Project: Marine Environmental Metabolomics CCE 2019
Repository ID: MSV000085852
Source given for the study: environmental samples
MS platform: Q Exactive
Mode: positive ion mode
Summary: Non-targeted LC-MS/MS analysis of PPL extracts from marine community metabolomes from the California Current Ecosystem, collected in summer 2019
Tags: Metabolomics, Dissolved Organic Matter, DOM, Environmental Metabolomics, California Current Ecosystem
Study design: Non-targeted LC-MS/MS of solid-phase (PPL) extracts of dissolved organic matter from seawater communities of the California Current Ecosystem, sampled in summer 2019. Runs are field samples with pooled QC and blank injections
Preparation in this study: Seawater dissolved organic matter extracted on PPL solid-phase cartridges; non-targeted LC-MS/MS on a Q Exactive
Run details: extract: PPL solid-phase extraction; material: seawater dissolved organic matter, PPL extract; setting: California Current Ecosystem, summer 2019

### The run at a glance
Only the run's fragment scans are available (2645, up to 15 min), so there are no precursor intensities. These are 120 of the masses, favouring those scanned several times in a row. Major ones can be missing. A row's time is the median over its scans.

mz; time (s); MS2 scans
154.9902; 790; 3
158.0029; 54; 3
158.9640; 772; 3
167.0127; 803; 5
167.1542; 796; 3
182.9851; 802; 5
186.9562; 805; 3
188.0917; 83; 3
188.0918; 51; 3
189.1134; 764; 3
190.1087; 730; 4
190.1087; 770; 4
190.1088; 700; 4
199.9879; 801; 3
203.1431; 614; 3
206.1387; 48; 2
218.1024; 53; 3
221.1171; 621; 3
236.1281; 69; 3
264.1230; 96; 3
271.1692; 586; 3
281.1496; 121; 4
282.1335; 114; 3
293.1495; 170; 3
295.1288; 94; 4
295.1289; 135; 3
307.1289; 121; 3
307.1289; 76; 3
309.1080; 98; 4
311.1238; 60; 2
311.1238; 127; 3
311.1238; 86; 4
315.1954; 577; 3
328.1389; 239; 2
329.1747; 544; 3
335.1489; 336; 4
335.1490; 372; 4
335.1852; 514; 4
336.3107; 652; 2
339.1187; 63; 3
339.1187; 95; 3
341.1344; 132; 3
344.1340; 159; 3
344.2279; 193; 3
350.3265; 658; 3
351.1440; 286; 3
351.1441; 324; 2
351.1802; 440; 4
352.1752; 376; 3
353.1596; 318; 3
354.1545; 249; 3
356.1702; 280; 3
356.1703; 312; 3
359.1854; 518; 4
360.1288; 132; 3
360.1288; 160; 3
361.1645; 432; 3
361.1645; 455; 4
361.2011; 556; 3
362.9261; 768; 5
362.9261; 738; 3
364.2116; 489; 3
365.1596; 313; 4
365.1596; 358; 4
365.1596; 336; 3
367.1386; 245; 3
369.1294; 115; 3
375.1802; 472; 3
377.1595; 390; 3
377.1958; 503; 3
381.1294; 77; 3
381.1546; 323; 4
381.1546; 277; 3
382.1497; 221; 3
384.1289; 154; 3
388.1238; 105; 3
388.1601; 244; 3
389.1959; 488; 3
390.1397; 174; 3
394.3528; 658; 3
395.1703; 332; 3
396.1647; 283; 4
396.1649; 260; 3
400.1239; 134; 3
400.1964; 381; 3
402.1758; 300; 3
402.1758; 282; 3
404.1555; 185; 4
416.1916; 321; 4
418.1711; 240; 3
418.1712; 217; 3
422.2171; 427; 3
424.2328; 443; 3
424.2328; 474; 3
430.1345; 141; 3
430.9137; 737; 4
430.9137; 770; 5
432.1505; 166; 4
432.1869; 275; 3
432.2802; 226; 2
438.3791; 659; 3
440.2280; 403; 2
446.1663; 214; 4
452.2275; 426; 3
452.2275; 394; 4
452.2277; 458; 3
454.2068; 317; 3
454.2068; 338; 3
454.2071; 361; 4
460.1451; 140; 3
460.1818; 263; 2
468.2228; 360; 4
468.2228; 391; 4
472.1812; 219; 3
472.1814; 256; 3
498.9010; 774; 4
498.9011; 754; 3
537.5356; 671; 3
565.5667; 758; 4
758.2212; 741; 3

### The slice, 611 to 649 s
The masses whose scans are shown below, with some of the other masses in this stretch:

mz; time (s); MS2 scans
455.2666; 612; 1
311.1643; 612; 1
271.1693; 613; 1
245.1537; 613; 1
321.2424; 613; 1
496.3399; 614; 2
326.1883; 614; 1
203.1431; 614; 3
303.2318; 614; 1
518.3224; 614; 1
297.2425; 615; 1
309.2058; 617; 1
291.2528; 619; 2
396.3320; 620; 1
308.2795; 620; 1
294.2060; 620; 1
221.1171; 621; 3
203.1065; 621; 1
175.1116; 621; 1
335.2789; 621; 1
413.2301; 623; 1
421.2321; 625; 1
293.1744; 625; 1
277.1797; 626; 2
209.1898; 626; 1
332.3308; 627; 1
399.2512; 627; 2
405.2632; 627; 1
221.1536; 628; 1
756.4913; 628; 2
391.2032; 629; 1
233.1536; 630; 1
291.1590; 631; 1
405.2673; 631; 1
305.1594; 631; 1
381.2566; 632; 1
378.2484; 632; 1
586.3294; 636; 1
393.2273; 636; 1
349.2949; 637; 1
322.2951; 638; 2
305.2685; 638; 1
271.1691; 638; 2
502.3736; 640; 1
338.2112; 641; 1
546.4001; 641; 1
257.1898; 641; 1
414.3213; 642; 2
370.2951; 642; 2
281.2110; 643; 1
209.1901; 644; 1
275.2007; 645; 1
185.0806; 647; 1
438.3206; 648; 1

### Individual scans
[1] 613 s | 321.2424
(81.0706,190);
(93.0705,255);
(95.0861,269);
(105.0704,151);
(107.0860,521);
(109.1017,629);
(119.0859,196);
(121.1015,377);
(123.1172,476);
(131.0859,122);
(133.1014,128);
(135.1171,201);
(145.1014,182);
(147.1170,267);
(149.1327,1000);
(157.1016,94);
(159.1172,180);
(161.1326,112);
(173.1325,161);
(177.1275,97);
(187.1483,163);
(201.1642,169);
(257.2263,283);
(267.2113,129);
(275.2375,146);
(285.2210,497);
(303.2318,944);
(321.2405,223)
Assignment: Composition C20H33O3+; not identified further.
Annotated peaks: 81.0706: C6H9+; 93.0705: C7H9+; 95.0861: C7H11+; 105.0704: C8H9+; 107.0860: C8H11+; 109.1017: C8H13+; 119.0859: C9H11+; 121.1015: C9H13+; 123.1172: C9H15+ (loss of C11H18O3); 131.0859: C10H11+ (loss of C10H22O3); 135.1171: C10H15+ (loss of C10H18O3); 147.1170: C11H15+ (loss of C9H18O3); 149.1327: C11H17+ (loss of C9H16O3); 159.1172: C12H15+ (loss of C8H18O3); 161.1326: C12H17+ (loss of C8H16O3); 173.1325: C13H17+ (loss of C7H16O3); 177.1275: C12H17O+ (loss of C8H16O2); 187.1483: C14H19+ (loss of C6H14O3); 201.1642: C15H21+ (loss of C5H12O3); 257.2263: C19H29+ (loss of CH2O2 + H2O); 267.2113: C20H27+ (loss of 3 H2O); 275.2375: C19H31O+ (loss of CH2O2); 303.2318: C20H31O2+ (loss of H2O); 321.2405: precursor

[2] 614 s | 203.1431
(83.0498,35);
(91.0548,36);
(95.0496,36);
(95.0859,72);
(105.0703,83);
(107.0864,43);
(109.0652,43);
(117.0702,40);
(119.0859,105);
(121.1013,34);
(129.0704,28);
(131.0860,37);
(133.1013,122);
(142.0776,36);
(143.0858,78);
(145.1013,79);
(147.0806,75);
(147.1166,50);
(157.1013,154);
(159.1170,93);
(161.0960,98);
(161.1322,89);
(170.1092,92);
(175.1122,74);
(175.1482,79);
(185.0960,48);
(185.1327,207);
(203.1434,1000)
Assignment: Composition C14H19O+; not identified further.
Annotated peaks: 83.0498: C5H7O+ (loss of C9H12); 91.0548: C7H7+ (loss of C7H12O); 95.0496: C6H7O+ (loss of C8H12); 95.0859: C7H11+ (loss of C7H8O); 105.0703: C8H9+ (loss of C6H10O); 107.0864: C8H11+ (loss of C6H8O); 109.0652: C7H9O+ (loss of C7H10); 117.0702: C9H9+ (loss of C5H10O); 119.0859: C9H11+ (loss of C5H8O); 121.1013: C9H13+ (loss of C5H6O); 129.0704: C10H9+ (loss of C4H10O); 131.0860: C10H11+ (loss of C4H8O); 142.0776: C11H10+•; 143.0858: C11H11+ (loss of C3H8O); 147.0806: C10H11O+ (loss of C4H8); 147.1166: C11H15+ (loss of C3H4O); 159.1170: C12H15+ (loss of C2H4O); 161.0960: C11H13O+ (loss of C3H6); 161.1322: C12H17+ (loss of C2H2O); 170.1092: C13H14+•; 175.1122: C12H15O+ (loss of C2H4); 175.1482: C13H19+ (loss of CO); 185.1327: C14H17+ (loss of H2O); 203.1434: precursor

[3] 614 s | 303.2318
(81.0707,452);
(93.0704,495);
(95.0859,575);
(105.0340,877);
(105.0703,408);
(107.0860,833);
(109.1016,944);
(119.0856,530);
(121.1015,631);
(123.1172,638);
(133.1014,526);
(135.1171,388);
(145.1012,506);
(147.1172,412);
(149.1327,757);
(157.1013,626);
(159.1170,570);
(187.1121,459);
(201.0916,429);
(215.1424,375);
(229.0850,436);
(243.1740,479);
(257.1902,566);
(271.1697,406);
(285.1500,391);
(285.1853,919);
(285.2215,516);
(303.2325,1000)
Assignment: Composition C20H31O2+; not identified further.
Annotated peaks: 81.0707: C6H9+; 93.0704: C7H9+; 95.0859: C7H11+; 105.0340: C7H5O+ (loss of C13H26O); 105.0703: C8H9+ (loss of C12H22O2); 107.0860: C8H11+ (loss of C12H20O2); 109.1016: C8H13+ (loss of C12H18O2); 119.0856: C9H11+ (loss of C11H20O2); 121.1015: C9H13+ (loss of C11H18O2); 123.1172: C9H15+ (loss of C11H16O2); 135.1171: C10H15+ (loss of C10H16O2); 147.1172: C11H15+ (loss of C9H16O2); 149.1327: C11H17+ (loss of C9H14O2); 159.1170: C12H15+ (loss of C8H16O2); 187.1121: C13H15O+ (loss of C7H16O); 257.1902: C18H25O+ (loss of C2H6O); 285.2215: C20H29O+ (loss of H2O); 303.2325: precursor

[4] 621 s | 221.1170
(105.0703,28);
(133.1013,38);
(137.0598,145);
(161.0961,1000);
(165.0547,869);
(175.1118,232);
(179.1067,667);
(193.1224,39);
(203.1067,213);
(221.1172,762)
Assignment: Composition C13H17O3+; not identified further.
Annotated peaks: 137.0598: C8H9O2+ (loss of C5H8O); 161.0961: C11H13O+ (loss of C2H4O2); 165.0547: C9H9O3+ (loss of C4H8); 175.1118: C12H15O+ (loss of CH2O2); 179.1067: C11H15O2+ (loss of C2H2O); 203.1067: C13H15O2+ (loss of H2O); 221.1172: precursor

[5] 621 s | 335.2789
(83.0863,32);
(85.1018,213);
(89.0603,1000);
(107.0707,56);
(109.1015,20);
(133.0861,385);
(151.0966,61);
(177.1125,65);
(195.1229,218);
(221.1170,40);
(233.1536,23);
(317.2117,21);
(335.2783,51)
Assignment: Ion C18H39O5+, likely [M+H]+ of C18H38O5; structure open. Class: Organooxygen compounds.
Annotated peaks: 85.1018: C6H13+; 107.0707: C4H11O3+; 151.0966: C6H15O4+ (loss of C12H24O); 195.1229: C8H19O5+ (loss of C10H20); 335.2783: precursor

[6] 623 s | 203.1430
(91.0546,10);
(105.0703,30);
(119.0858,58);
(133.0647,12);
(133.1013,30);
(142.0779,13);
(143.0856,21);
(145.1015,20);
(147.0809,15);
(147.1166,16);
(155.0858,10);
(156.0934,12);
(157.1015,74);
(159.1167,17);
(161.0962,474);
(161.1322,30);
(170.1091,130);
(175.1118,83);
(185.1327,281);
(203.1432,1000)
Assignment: Composition C14H19O+; not identified further.
Annotated peaks: 105.0703: C8H9+ (loss of C6H10O); 119.0858: C9H11+ (loss of C5H8O); 143.0856: C11H11+ (loss of C3H8O); 161.0962: C11H13O+ (loss of C3H6); 161.1322: C12H17+ (loss of C2H2O); 170.1091: C13H14+•; 175.1118: C12H15O+ (loss of C2H4); 185.1327: C14H17+ (loss of H2O); 203.1432: precursor

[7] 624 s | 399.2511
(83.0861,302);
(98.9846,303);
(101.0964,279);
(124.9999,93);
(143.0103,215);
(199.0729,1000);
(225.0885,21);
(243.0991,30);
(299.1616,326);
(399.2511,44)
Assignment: [M+H]+ of C18H39O7P, probably Tri(butoxyethyl)phosphate, CCCCOCCOP(=O)(OCCOCCCC)OCCOCCCC.
Annotated peaks: 83.0861: C6H11+; 98.9846: H4O4P+; 101.0964: C6H13O+ from *CCOCCCC; 124.9999: C2H6O4P+; 143.0103: C2H8O5P+; 199.0729: C6H16O5P+; 399.2511: precursor
Structure candidates for C18H39O7P [M+H]+, most likely first: Tri(butoxyethyl)phosphate, CCCCOCCOP(=O)(OCCOCCCC)OCCOCCCC, p=90%; not listed, p=10%

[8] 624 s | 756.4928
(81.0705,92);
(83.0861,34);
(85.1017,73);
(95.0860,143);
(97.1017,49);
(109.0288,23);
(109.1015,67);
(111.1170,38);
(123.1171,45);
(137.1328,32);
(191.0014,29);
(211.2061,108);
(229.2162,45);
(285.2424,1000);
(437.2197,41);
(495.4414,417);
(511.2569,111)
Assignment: Lipid: SQDG 14:0_14:0 (C37H70O12S, [M+NH4]+).
Annotated peaks: 81.0705: C6H9+; 85.1017: C6H13+; 95.0860: C7H11+; 97.1017: C7H13+; 109.1015: C8H13+; 123.1171: C9H15+; 211.2061: C14H27O+; 229.2162: C14H29O2+; 285.2424: C17H33O3+; 495.4414: C31H59O4+; 511.2569: C23H43O10S+

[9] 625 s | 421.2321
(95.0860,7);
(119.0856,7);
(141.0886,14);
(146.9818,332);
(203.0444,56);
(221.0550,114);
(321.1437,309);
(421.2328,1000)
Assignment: Elutes with scan 7, and together they fit one molecule, C18H39O7P, as [M+H]+ there and [M+Na]+ here. That would make the ion C18H39NaO7P+.
Annotated peaks: 141.0886: C6H14NaO2+; 146.9818: C2H5NaO4P+; 203.0444: C6H13NaO4P+; 221.0550: C6H15NaO5P+; 321.1437: C12H27NaO6P+ (loss of C6H12O); 421.2328: precursor
Structure candidates for C18H39O7P [M+Na]+, most likely first: Tri(butoxyethyl)phosphate, CCCCOCCOP(=O)(OCCOCCCC)OCCOCCCC, p=17%; not listed, p=83%

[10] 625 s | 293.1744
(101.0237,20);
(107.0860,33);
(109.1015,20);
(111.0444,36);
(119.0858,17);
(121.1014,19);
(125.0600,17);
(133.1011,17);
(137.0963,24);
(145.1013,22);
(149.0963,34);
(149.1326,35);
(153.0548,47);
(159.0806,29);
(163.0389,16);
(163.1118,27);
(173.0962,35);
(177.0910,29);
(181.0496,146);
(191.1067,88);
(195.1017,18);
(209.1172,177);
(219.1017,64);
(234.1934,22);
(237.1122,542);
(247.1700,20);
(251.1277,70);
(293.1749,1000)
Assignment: Composition C17H25O4+; not identified further.
Annotated peaks: 107.0860: C8H11+ (loss of C9H14O4); 111.0444: C6H7O2+ (loss of C11H18O2); 137.0963: C9H13O+ (loss of C8H12O3); 149.0963: C10H13O+ (loss of C7H12O3); 149.1326: C11H17+ (loss of C6H8O4); 153.0548: C8H9O3+ (loss of C9H16O); 159.0806: C11H11O+ (loss of C6H14O3); 163.1118: C11H15O+ (loss of C6H10O3); 177.0910: C11H13O2+ (loss of C6H12O2); 181.0496: C9H9O4+ (loss of C8H16); 191.1067: C12H15O2+ (loss of C5H10O2); 209.1172: C12H17O3+ (loss of C5H8O); 219.1017: C13H15O3+ (loss of C4H10O); 237.1122: C13H17O4+ (loss of C4H8); 251.1277: C14H19O4+ (loss of C3H6); 293.1749: precursor

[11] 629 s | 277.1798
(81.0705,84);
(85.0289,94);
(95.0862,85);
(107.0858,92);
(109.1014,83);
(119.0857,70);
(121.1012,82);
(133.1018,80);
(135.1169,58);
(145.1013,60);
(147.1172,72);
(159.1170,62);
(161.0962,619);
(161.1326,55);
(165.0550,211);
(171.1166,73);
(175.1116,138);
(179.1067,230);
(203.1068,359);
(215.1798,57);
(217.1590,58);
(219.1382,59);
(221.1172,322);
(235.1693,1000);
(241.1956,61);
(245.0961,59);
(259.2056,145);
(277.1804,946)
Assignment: Composition C17H25O3+; not identified further.
Annotated peaks: 81.0705: C6H9+ (loss of C11H16O3); 85.0289: C4H5O2+ (loss of C13H20O); 95.0862: C7H11+ (loss of C10H14O3); 107.0858: C8H11+ (loss of C9H14O3); 109.1014: C8H13+ (loss of C9H12O3); 119.0857: C9H11+ (loss of C8H14O3); 121.1012: C9H13+ (loss of C8H12O3); 135.1169: C10H15+ (loss of C7H10O3); 147.1172: C11H15+ (loss of C6H10O3); 159.1170: C12H15+ (loss of C5H10O3); 161.0962: C11H13O+ (loss of C6H12O2); 161.1326: C12H17+ (loss of C5H8O3); 165.0550: C9H9O3+ (loss of C8H16); 171.1166: C13H15+ (loss of C4H10O3); 175.1116: C12H15O+ (loss of C5H10O2); 179.1067: C11H15O2+ (loss of C6H10O); 203.1068: C13H15O2+ (loss of C4H10O); 215.1798: C16H23+ (loss of CH2O3); 217.1590: C15H21O+ (loss of C2H4O2); 219.1382: C14H19O2+ (loss of C3H6O); 221.1172: C13H17O3+ (loss of C4H8); 235.1693: C15H23O2+ (loss of C2H2O); 277.1804: precursor

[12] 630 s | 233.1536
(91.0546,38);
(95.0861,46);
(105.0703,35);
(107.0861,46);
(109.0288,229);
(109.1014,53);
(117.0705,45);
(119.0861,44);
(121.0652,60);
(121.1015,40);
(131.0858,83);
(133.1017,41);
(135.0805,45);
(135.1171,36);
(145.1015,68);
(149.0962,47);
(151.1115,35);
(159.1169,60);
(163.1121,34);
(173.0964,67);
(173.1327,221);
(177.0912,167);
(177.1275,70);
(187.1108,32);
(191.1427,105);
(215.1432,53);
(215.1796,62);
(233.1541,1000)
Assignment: Composition C15H21O2+; not identified further.
Annotated peaks: 91.0546: C7H7+ (loss of C8H14O2); 95.0861: C7H11+ (loss of C8H10O2); 105.0703: C8H9+ (loss of C7H12O2); 107.0861: C8H11+ (loss of C7H10O2); 109.0288: C6H5O2+ (loss of C9H16); 109.1014: C8H13+ (loss of C7H8O2); 117.0705: C9H9+ (loss of C6H12O2); 119.0861: C9H11+ (loss of C6H10O2); 121.0652: C8H9O+ (loss of C7H12O); 121.1015: C9H13+ (loss of C6H8O2); 131.0858: C10H11+ (loss of C5H10O2); 135.0805: C9H11O+ (loss of C6H10O); 135.1171: C10H15+ (loss of C5H6O2); 149.0962: C10H13O+ (loss of C5H8O); 151.1115: C10H15O+ (loss of C5H6O); 159.1169: C12H15+ (loss of C3H6O2); 163.1121: C11H15O+ (loss of C4H6O); 173.1327: C13H17+ (loss of C2H4O2); 177.0912: C11H13O2+ (loss of C4H8); 177.1275: C12H17O+ (loss of C3H4O); 215.1432: C15H19O+ (loss of H2O); 233.1541: precursor

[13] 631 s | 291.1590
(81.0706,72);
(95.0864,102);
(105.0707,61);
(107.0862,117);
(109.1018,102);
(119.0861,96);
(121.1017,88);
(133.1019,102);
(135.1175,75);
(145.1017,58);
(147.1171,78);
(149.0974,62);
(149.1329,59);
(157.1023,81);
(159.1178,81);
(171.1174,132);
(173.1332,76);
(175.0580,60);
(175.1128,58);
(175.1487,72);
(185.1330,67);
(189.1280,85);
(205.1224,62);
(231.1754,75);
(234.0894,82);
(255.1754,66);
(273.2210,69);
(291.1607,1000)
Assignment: Composition C17H23O4+; not identified further.
Annotated peaks: 81.0706: C6H9+; 95.0864: C7H11+ (loss of C10H12O4); 105.0707: C8H9+ (loss of C9H14O4); 107.0862: C8H11+ (loss of C9H12O4); 109.1018: C8H13+ (loss of C9H10O4); 119.0861: C9H11+ (loss of C8H12O4); 121.1017: C9H13+ (loss of C8H10O4); 135.1175: C10H15+ (loss of C7H8O4); 147.1171: C11H15+ (loss of C6H8O4); 149.0974: C10H13O+ (loss of C7H10O3); 149.1329: C11H17+ (loss of C6H6O4); 159.1178: C12H15+ (loss of C5H8O4); 171.1174: C13H15+ (loss of C4H8O4); 173.1332: C13H17+ (loss of C4H6O4); 175.1128: C12H15O+ (loss of C5H8O3); 175.1487: C13H19+ (loss of C4H4O4); 185.1330: C14H17+ (loss of C3H6O4); 189.1280: C13H17O+ (loss of C4H6O3); 205.1224: C13H17O2+ (loss of C4H6O2); 234.0894: C13H14O4+•; 291.1607: precursor

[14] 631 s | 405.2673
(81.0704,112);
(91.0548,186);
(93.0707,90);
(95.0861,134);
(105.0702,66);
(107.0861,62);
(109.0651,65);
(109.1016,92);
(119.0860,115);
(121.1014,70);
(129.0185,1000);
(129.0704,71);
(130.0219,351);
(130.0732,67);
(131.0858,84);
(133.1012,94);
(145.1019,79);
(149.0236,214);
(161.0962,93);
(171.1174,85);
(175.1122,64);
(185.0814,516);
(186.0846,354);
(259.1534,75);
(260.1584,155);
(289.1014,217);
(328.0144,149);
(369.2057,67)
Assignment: Small ions: 171.1174 C13H15+, 131.0858 C10H11+, 129.0704 C10H9+, 121.1014 C9H13+, 119.0860 C9H11+, 109.1016 C8H13+, 109.0651 C7H9O+, 107.0861 C8H11+, 105.0702 C8H9+, 95.0861 C7H11+, 93.0707 C7H9+, 91.0548 C7H7+, 81.0704 C6H9+. Commonly read as 91.0548 (benzyl or tropylium), though other structures fit.

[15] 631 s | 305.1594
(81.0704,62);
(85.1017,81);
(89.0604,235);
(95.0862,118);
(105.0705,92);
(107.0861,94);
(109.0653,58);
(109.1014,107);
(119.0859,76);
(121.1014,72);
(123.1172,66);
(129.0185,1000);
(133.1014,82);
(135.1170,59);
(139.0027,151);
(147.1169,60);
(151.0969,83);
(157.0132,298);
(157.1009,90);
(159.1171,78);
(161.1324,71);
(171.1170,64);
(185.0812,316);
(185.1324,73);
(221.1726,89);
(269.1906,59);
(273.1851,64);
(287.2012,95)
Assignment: Ion C14H25O7+, likely [M+H]+ of C14H24O7; structure open.
Annotated peaks: 81.0704: C6H9+; 85.1017: C6H13+; 89.0604: C4H9O2+; 95.0862: C7H11+; 105.0705: C8H9+; 107.0861: C8H11+ (loss of C6H14O7); 109.0653: C7H9O+ (loss of C7H16O6); 109.1014: C8H13+ (loss of C6H12O7); 119.0859: C9H11+; 121.1014: C9H13+ (loss of C5H12O7); 123.1172: C9H15+ (loss of C5H10O7); 129.0185: C5H5O4+ (loss of C9H20O3); 135.1170: C10H15+ (loss of C4H10O7); 147.1169: C11H15+; 151.0969: C6H15O4+ (loss of C8H10O3); 157.0132: C6H5O5+; 159.1171: C12H15+; 161.1324: C12H17+; 171.1170: C13H15+; 185.0812: C9H13O4+ (loss of C5H12O3)

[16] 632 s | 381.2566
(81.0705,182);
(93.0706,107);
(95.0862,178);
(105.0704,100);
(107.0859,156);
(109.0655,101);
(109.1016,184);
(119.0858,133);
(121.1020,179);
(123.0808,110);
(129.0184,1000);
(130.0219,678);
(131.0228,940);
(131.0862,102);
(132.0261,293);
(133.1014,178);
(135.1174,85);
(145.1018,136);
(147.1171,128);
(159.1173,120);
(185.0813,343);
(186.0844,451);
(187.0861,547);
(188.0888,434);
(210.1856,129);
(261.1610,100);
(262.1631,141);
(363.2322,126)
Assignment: Small ions: 159.1173 C12H15+, 147.1171 C11H15+, 135.1174 C10H15+, 131.0862 C10H11+, 123.0808 C8H11O+, 121.1020 C9H13+, 119.0858 C9H11+, 109.1016 C8H13+, 109.0655 C7H9O+, 107.0859 C8H11+, 105.0704 C8H9+, 95.0862 C7H11+, 93.0706 C7H9+, 81.0705 C6H9+.

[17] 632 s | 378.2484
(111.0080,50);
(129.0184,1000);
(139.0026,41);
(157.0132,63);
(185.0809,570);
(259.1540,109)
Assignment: Level 2: Tributyl citrate | C18H32O7 | [M+NH4]+ | CCCCOC(=O)CC(O)(CC(=O)OCCCC)C(=O)OCCCC.
Annotated peaks: 111.0080: C5H3O3+; 129.0184: C5H5O4+; 157.0132: C6H5O5+; 185.0809: C9H13O4+; 259.1540: C13H23O5+ (loss of C5H13NO2)

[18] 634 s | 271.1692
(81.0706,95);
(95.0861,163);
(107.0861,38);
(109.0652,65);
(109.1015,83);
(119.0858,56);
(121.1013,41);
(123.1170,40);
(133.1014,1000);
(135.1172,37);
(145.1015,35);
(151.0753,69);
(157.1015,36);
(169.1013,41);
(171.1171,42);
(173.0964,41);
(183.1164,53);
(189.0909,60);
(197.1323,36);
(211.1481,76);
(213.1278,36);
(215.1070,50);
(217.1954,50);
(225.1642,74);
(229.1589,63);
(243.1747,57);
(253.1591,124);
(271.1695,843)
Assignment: Composition C18H23O2+; not identified further. May be an in-source fragment.
Annotated peaks: 81.0706: C6H9+ (loss of C12H14O2); 95.0861: C7H11+ (loss of C11H12O2); 109.0652: C7H9O+ (loss of C11H14O); 109.1015: C8H13+ (loss of C10H10O2); 119.0858: C9H11+ (loss of C9H12O2); 121.1013: C9H13+ (loss of C9H10O2); 151.0753: C9H11O2+ (loss of C9H12); 169.1013: C13H13+ (loss of C5H10O2); 171.1171: C13H15+ (loss of C5H8O2); 189.0909: C12H13O2+ (loss of C6H10); 211.1481: C16H19+ (loss of C2H4O2); 215.1070: C14H15O2+ (loss of C4H8); 225.1642: C17H21+ (loss of CH2O2); 229.1589: C16H21O+ (loss of C2H2O); 243.1747: C17H23O+ (loss of CO); 253.1591: C18H21O+ (loss of H2O); 271.1695: precursor

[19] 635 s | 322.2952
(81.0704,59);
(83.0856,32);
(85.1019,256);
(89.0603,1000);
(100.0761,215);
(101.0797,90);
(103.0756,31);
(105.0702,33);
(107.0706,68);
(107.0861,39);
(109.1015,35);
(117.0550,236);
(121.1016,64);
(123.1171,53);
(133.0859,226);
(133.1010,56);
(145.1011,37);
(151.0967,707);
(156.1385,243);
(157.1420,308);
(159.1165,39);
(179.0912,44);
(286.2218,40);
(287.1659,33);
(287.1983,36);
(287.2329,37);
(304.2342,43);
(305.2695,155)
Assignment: Composition C17H40NO4+; not identified further. Class: Organooxygen compounds.
Annotated peaks: 81.0704: C6H9+; 85.1019: C6H13+; 107.0706: C4H11O3+; 117.0550: C5H9O3+; 121.1016: C9H13+; 123.1171: C9H15+; 151.0967: C6H15O4+ (loss of C11H25N); 156.1385: C9H18NO+; 305.2695: C17H37O4+ (loss of NH3)

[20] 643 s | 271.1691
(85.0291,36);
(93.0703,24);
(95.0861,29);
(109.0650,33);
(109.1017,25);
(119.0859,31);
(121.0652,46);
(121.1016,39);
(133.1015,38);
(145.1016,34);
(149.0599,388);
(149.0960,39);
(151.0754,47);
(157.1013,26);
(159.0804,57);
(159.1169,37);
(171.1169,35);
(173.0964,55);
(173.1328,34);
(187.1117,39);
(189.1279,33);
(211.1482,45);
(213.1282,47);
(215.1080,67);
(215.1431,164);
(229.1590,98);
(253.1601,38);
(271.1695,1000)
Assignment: Composition C18H23O2+; not identified further.
Annotated peaks: 85.0291: C4H5O2+ (loss of C14H18); 93.0703: C7H9+ (loss of C11H14O2); 95.0861: C7H11+ (loss of C11H12O2); 109.0650: C7H9O+ (loss of C11H14O); 109.1017: C8H13+ (loss of C10H10O2); 119.0859: C9H11+ (loss of C9H12O2); 121.0652: C8H9O+ (loss of C10H14O); 121.1016: C9H13+ (loss of C9H10O2); 149.0599: C9H9O2+ (loss of C9H14); 149.0960: C10H13O+ (loss of C8H10O); 151.0754: C9H11O2+ (loss of C9H12); 159.0804: C11H11O+ (loss of C7H12O); 159.1169: C12H15+ (loss of C6H8O2); 171.1169: C13H15+ (loss of C5H8O2); 173.1328: C13H17+ (loss of C5H6O2); 187.1117: C13H15O+ (loss of C5H8O); 189.1279: C13H17O+ (loss of C5H6O); 211.1482: C16H19+ (loss of C2H4O2); 213.1282: C15H17O+ (loss of C3H6O); 215.1080: C14H15O2+ (loss of C4H8); 215.1431: C15H19O+ (loss of C3H4O); 229.1590: C16H21O+ (loss of C2H2O); 253.1601: C18H21O+ (loss of H2O); 271.1695: precursor

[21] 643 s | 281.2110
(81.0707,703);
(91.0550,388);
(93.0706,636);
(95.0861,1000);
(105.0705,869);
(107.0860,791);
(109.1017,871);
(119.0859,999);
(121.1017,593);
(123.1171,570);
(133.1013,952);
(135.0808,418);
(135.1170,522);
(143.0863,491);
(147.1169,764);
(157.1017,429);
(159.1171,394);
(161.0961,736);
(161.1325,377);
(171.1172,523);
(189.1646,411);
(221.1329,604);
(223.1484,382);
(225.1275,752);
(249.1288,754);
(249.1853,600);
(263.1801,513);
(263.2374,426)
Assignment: Composition C17H29O3+; not identified further.
Annotated peaks: 81.0707: C6H9+; 91.0550: C7H7+ (loss of C10H22O3); 93.0706: C7H9+ (loss of C10H20O3); 95.0861: C7H11+ (loss of C10H18O3); 105.0705: C8H9+ (loss of C9H20O3); 107.0860: C8H11+ (loss of C9H18O3); 109.1017: C8H13+ (loss of C9H16O3); 119.0859: C9H11+ (loss of C8H18O3); 121.1017: C9H13+ (loss of C8H16O3); 123.1171: C9H15+ (loss of C8H14O3); 135.0808: C9H11O+ (loss of C8H18O2); 135.1170: C10H15+ (loss of C7H14O3); 143.0863: C11H11+; 147.1169: C11H15+ (loss of C6H14O3); 161.1325: C12H17+ (loss of C5H12O3); 189.1646: C14H21+ (loss of C3H8O3); 249.1853: C16H25O2+ (loss of CH4O)

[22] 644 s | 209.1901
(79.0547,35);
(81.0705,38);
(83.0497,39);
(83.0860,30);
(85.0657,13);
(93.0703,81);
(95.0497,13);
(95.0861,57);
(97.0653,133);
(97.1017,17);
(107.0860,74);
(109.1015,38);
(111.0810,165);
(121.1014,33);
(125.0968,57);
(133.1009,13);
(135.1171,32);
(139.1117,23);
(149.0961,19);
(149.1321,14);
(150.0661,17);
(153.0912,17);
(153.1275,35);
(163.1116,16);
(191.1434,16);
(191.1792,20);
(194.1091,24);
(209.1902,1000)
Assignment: Composition C14H25O+; not identified further.
Annotated peaks: 79.0547: C6H7+ (loss of C8H18O); 81.0705: C6H9+ (loss of C8H16O); 83.0497: C5H7O+ (loss of C9H18); 83.0860: C6H11+ (loss of C8H14O); 85.0657: C5H9O+ (loss of C9H16); 93.0703: C7H9+ (loss of C7H16O); 95.0497: C6H7O+ (loss of C8H18); 95.0861: C7H11+ (loss of C7H14O); 97.0653: C6H9O+ (loss of C8H16); 97.1017: C7H13+ (loss of C7H12O); 107.0860: C8H11+ (loss of C6H14O); 109.1015: C8H13+ (loss of C6H12O); 111.0810: C7H11O+ (loss of C7H14); 121.1014: C9H13+ (loss of C5H12O); 125.0968: C8H13O+ (loss of C6H12); 135.1171: C10H15+ (loss of C4H10O); 139.1117: C9H15O+ (loss of C5H10); 149.1321: C11H17+ (loss of C3H8O); 153.1275: C10H17O+ (loss of C4H8); 191.1792: C14H23+ (loss of H2O); 209.1902: precursor

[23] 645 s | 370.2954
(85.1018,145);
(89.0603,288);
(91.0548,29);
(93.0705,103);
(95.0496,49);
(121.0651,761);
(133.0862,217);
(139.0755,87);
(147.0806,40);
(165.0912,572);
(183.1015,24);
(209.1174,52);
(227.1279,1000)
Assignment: Ion C21H40NO4+, likely [M+NH4]+ of C21H36O4; structure open.
Annotated peaks: 85.1018: C6H13+; 93.0705: C7H9+; 95.0496: C6H7O+; 121.0651: C8H9O+; 139.0755: C8H11O2+; 147.0806: C10H11O+; 165.0912: C10H13O2+; 227.1279: C12H19O4+ (loss of C9H21N)
Structure candidates for C21H36O4 [M+NH4]+, most likely first: CCCCCCC(C)(C)c1ccc(OCCOCCOCCO)cc1, p=29%; not listed, p=71%

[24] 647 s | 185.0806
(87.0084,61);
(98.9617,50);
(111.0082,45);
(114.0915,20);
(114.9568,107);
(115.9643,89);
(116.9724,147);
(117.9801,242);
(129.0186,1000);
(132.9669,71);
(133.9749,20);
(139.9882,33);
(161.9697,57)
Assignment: Composition C9H13O4+; not identified further. May be an in-source fragment.
Annotated peaks: 87.0084: C3H3O3+ (loss of C6H10O); 111.0082: C5H3O3+ (loss of C4H10O); 129.0186: C5H5O4+ (loss of C4H8)

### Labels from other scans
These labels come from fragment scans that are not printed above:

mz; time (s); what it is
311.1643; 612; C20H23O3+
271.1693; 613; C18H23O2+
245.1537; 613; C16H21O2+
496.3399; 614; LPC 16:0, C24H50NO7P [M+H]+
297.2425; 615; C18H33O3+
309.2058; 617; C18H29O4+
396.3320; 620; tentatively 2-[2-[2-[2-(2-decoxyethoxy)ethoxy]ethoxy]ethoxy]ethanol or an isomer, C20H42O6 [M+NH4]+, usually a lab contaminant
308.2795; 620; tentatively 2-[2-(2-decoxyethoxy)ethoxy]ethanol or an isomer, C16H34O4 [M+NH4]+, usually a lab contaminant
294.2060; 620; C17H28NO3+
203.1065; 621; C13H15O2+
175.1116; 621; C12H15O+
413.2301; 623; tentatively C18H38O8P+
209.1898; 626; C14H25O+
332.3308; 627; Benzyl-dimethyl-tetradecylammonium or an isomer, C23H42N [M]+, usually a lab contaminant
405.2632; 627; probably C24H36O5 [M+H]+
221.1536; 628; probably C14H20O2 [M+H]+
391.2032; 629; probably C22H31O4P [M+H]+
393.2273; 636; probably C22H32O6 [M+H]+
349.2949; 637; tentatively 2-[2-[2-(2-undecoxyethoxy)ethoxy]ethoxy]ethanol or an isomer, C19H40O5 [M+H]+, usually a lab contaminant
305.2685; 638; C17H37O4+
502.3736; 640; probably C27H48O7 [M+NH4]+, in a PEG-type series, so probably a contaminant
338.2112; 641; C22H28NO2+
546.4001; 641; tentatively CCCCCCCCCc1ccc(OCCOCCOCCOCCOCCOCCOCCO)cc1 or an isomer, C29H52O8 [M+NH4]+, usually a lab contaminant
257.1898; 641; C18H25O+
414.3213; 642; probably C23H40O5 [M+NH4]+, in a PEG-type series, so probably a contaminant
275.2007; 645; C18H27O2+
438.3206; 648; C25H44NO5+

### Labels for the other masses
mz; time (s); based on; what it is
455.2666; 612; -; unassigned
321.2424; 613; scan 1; C20H33O3+
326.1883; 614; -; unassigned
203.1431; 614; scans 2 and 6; C14H19O+
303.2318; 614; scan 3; C20H31O2+
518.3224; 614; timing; probably [M+Na]+ of the molecule that gives 496.3399 (LPC 16:0)
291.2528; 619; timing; probably [M+H]+ of the molecule that gives 308.2795 (tentatively 2-[2-(2-decoxyethoxy)ethoxy]ethanol or an isomer), usually a lab contaminant
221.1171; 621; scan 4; C13H17O3+
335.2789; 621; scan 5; probably C18H38O5 [M+H]+
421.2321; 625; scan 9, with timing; probably [M+Na]+ of the molecule that gives 399.2512 (likely Tri(butoxyethyl)phosphate), usually a lab contaminant
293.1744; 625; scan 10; C17H25O4+
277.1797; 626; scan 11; C17H25O3+
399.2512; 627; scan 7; likely Tri(butoxyethyl)phosphate, C18H39O7P [M+H]+, usually a lab contaminant
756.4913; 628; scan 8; SQDG 14:0_14:0, C37H70O12S [M+NH4]+
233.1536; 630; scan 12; C15H21O2+
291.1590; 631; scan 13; C17H23O4+
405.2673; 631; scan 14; unassigned
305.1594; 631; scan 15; probably C14H24O7 [M+H]+
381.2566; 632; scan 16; unassigned
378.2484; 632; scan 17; putatively Tributyl citrate, C18H32O7 [M+NH4]+, usually a lab contaminant
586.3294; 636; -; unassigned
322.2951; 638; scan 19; C17H40NO4+
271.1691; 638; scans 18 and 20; C18H23O2+
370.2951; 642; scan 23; probably C21H36O4 [M+NH4]+, in a PEG-type series, so probably a contaminant
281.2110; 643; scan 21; C17H29O3+
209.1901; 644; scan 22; C14H25O+
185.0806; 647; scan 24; probably C9H13O4+

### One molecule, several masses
- At 614 s, 2 masses probably come from one molecule, LPC 16:0 (C24H50NO7P): 496.3399 [M+H]+ and 518.3224 [M+Na]+.
- At 620 s, 2 masses probably come from one molecule, tentatively 2-[2-(2-decoxyethoxy)ethoxy]ethanol or an isomer (C16H34O4), usually a lab contaminant: 308.2795 [M+NH4]+ and 291.2528 [M+H]+.
- At 627 s, 2 masses probably come from one molecule, likely Tri(butoxyethyl)phosphate (C18H39O7P), usually a lab contaminant: 399.2512 [M+H]+ and 421.2321 [M+Na]+.